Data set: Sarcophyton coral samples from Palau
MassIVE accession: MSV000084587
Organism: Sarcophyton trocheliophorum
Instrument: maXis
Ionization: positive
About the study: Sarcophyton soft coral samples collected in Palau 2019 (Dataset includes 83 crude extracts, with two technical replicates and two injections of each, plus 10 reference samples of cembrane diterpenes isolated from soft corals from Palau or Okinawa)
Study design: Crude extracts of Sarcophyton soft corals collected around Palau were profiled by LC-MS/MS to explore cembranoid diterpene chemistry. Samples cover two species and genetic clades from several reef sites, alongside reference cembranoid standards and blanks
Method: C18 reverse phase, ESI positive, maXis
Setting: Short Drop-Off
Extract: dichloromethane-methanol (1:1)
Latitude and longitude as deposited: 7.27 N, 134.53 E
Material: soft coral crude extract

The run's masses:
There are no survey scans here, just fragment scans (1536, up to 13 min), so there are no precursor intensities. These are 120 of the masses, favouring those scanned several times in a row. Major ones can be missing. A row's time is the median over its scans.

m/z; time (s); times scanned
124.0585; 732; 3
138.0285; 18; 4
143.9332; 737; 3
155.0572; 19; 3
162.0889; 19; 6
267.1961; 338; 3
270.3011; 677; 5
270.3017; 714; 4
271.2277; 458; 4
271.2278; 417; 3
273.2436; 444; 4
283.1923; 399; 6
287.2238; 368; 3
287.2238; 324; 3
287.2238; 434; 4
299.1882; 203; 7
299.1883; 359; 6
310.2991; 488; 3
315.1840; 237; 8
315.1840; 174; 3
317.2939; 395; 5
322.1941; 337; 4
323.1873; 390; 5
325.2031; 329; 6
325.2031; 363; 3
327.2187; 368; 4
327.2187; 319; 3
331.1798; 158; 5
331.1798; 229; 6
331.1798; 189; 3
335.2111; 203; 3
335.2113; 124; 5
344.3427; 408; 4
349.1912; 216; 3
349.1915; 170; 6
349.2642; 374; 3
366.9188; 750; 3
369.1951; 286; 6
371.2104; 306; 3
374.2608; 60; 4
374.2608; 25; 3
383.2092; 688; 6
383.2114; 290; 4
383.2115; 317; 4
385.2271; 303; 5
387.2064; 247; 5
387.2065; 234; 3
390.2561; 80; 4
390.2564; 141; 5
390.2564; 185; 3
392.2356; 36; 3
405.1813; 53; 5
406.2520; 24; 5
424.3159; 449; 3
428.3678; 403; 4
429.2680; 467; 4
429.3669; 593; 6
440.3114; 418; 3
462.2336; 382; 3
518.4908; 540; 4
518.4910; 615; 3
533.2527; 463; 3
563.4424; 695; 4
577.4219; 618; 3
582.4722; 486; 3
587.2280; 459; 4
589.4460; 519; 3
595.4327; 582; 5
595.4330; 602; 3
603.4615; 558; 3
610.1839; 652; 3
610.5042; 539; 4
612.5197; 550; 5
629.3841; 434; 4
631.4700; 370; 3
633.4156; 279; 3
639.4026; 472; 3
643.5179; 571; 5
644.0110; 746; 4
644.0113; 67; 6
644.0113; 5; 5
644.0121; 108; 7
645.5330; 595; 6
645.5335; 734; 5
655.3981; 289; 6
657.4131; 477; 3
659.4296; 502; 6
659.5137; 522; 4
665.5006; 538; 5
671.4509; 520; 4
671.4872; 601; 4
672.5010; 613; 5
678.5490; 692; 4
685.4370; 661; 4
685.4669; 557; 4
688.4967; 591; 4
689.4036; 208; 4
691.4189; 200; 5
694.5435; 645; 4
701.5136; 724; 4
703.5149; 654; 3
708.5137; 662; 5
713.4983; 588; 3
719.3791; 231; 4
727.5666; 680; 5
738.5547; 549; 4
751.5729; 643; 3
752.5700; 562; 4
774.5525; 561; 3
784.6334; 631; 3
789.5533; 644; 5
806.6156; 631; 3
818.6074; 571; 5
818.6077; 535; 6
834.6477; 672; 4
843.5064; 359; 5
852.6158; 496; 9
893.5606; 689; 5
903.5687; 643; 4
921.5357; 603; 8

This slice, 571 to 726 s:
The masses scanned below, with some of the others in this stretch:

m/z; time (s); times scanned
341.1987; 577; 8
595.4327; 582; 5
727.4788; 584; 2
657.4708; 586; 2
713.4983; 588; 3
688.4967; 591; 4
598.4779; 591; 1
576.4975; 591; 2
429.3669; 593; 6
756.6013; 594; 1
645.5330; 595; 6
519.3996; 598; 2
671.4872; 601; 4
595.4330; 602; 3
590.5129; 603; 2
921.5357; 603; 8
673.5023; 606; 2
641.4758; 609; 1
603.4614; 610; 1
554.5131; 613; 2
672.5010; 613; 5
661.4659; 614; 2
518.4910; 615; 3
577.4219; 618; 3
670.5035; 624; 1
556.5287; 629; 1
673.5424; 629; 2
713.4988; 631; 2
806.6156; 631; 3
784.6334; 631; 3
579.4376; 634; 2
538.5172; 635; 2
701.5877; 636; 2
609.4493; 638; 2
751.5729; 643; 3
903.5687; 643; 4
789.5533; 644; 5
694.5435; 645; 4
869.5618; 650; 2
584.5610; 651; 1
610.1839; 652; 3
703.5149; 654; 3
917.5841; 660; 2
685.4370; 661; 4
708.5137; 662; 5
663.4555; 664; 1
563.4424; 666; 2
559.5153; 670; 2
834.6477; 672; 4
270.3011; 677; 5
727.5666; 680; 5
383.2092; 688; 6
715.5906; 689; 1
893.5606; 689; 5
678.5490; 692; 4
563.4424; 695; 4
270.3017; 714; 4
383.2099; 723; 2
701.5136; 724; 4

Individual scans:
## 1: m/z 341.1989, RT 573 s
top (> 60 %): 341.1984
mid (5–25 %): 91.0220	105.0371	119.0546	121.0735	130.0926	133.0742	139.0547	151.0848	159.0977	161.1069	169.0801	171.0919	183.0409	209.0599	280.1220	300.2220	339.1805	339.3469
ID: Small ions: 171.0919 C11H11N2+, 161.1069 C10H13N2+, 139.0547 C11H7+. No formula scored well. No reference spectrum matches.

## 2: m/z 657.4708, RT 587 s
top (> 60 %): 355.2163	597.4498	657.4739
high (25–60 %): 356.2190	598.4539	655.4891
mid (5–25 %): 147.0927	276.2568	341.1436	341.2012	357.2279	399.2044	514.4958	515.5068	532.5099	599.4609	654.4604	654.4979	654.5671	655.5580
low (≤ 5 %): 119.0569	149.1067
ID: Tentative composition C38H66NaO7+. This scan alone may not settle the call.

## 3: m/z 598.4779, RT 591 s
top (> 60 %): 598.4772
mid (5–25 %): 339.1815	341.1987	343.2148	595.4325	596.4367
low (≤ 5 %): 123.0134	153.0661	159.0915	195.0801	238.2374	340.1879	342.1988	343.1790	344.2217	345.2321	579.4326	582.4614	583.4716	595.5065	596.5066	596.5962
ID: Small ions: 153.0661 C7H9N2O2+. No formula scored well. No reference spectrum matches.

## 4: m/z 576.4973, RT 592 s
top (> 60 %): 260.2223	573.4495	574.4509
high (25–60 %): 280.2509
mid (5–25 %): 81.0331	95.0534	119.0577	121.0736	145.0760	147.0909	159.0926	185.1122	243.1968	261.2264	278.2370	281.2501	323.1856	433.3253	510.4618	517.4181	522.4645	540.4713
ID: Mass differences fit 3 H2O to 522.4645. Small ions: 145.0760 C9H9N2+, 81.0331 C5H5O+. No formula scored well. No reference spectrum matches.

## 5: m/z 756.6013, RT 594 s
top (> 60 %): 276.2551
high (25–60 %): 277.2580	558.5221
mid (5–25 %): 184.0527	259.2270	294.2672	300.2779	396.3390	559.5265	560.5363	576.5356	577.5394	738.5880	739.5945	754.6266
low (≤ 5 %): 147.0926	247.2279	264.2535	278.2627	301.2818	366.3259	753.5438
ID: Tentative composition C43H82NO9+. This scan alone may not settle the call.

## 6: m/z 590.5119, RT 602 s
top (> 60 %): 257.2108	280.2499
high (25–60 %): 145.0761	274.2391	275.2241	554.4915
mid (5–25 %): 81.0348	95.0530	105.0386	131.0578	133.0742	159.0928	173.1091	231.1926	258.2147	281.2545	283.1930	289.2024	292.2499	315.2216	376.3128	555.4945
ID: Small ions: 145.0761 C9H9N2+. No formula scored well. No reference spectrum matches.

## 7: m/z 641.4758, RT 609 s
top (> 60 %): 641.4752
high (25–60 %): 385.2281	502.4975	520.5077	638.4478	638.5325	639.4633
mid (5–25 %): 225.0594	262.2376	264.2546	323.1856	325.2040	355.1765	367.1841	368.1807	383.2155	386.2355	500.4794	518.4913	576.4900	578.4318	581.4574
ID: No formula scored well. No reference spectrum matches.

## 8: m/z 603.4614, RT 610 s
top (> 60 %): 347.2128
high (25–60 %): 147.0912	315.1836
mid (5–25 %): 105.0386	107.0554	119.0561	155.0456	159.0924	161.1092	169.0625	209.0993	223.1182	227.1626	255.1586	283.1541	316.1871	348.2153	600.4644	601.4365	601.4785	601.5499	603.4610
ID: Small ions: 155.0456 C6H7N2O3+. No formula scored well. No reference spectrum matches.

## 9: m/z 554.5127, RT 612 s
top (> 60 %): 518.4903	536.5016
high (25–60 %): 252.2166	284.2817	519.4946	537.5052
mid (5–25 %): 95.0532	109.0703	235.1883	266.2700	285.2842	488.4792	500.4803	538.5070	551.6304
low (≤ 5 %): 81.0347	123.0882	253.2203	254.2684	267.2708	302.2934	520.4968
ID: Mass differences fit H2O to 536.5016, 2 H2O to 518.4903. No formula scored well. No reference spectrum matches.

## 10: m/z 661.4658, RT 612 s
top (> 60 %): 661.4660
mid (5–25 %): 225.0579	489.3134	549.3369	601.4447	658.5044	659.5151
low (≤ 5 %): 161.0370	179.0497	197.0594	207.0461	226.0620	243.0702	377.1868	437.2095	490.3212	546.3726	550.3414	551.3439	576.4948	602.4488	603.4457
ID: Tentative composition C37H66NaO8+. This scan alone may not settle the call.

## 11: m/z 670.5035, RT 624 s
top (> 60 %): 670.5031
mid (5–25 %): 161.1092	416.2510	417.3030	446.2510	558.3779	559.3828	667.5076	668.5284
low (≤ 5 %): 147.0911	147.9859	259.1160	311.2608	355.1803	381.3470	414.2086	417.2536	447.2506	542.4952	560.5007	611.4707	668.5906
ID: No formula scored well. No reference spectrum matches.

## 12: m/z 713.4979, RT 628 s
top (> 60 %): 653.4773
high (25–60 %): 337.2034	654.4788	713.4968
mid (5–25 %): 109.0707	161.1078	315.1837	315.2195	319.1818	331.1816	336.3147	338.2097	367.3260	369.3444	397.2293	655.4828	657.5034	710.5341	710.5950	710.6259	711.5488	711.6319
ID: Mass differences fit C2H4O2 to 653.4773. Small ions: 161.1078 C10H13N2+. No formula scored well. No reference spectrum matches.

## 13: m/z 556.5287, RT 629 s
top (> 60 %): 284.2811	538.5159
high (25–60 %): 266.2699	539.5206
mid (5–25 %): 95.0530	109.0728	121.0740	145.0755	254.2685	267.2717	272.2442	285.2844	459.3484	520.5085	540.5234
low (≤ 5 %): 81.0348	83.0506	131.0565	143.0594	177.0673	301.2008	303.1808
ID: Mass differences fit H2O to 538.5159. Small ions: 145.0755 C9H9N2+. No formula scored well. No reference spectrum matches.

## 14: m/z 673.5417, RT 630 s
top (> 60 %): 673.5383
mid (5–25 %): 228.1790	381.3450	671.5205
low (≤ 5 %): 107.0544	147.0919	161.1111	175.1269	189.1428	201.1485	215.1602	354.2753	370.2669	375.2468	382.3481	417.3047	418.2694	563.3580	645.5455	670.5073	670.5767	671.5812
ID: Tentative composition C42H73O6+. This scan alone may not settle the call.

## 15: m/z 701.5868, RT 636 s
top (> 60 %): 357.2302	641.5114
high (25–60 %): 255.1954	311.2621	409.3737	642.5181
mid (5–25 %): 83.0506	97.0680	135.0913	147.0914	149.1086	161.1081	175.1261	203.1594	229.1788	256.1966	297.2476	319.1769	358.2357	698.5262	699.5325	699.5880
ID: Small ions: 135.0913 C8H11N2+. No formula scored well. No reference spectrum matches.

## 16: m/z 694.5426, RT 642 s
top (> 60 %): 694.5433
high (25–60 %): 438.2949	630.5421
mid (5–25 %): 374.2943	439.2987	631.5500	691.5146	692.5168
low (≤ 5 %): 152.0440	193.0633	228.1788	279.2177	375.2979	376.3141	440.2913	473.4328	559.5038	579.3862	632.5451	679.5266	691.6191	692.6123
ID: Reads as inorganic or metal-containing ion. This scan alone may not settle the call.

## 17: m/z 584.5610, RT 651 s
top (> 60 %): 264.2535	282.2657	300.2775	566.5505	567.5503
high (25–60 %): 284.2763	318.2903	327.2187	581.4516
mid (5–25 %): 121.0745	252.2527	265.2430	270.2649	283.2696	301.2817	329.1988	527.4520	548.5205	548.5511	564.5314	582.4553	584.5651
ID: Mass differences fit H2O to 566.5505. No formula scored well. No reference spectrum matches.

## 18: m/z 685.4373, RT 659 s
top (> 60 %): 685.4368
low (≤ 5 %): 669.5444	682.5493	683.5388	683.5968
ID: Ion formula C42H63NaO4P+; adduct and structure open. Another ion of the same compound would help confirm this.

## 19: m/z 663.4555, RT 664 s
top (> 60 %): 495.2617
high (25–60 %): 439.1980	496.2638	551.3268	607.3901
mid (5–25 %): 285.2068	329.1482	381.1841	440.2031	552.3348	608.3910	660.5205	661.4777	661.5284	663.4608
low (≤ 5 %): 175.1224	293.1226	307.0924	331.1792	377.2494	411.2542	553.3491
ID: Ion formula C42H64O4P+; adduct and structure open. This scan alone may not settle the call.

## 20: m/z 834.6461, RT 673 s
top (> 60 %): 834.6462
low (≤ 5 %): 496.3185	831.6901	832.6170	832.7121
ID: Tentative composition C47H89NNaO9+. Another ion of the same compound would help confirm this.

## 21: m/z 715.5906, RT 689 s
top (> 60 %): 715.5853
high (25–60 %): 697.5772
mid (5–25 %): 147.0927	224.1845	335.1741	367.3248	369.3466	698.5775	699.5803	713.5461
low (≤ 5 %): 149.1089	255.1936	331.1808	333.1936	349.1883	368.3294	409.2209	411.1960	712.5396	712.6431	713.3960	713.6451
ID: Mass differences fit H2O to 697.5772. No formula scored well. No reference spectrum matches.

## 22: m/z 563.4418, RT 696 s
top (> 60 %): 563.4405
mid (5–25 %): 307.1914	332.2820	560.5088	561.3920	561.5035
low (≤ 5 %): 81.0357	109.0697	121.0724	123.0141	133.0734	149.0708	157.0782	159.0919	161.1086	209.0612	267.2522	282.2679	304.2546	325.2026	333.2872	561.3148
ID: No formula scored well. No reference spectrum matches.

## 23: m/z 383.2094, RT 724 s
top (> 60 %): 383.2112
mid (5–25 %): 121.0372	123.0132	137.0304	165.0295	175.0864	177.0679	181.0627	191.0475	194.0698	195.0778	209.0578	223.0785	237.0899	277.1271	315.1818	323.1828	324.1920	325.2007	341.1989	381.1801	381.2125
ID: Mass differences fit C2H2O to 341.1989. No formula scored well. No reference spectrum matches.

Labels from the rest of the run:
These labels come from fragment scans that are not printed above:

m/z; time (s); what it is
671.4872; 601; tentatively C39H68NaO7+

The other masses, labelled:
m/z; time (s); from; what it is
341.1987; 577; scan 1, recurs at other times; unassigned (perhaps background, or a peak's tail)
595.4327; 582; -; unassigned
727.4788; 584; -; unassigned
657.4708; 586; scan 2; tentatively C38H66NaO7+
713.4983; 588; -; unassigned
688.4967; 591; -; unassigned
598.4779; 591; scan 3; unassigned
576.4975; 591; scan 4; unassigned
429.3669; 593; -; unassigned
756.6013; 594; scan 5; tentatively C43H82NO9+
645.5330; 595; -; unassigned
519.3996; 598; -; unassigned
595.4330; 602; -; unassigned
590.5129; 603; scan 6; unassigned
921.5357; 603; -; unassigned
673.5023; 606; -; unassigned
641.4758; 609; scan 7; unassigned
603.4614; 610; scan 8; unassigned
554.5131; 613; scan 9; unassigned
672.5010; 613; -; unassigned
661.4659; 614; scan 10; tentatively C37H66NaO8+
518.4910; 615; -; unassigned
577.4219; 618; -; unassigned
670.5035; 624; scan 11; unassigned
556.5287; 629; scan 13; unassigned
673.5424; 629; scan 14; tentatively C42H73O6+
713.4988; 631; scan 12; unassigned
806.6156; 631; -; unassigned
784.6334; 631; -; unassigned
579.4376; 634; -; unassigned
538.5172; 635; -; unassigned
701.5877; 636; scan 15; unassigned
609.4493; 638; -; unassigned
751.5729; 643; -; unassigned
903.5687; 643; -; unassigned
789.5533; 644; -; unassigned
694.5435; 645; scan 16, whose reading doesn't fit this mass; unassigned
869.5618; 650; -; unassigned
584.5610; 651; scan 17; unassigned
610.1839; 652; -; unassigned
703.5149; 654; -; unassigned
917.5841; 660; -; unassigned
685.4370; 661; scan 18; probably C42H63NaO4P+
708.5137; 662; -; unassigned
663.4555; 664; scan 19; probably C42H64O4P+
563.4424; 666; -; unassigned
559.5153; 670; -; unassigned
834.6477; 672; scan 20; tentatively C47H89NNaO9+
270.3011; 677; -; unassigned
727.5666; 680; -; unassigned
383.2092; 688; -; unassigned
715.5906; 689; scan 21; unassigned
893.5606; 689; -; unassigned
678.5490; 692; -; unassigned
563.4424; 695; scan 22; unassigned
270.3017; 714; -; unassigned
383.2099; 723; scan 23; unassigned
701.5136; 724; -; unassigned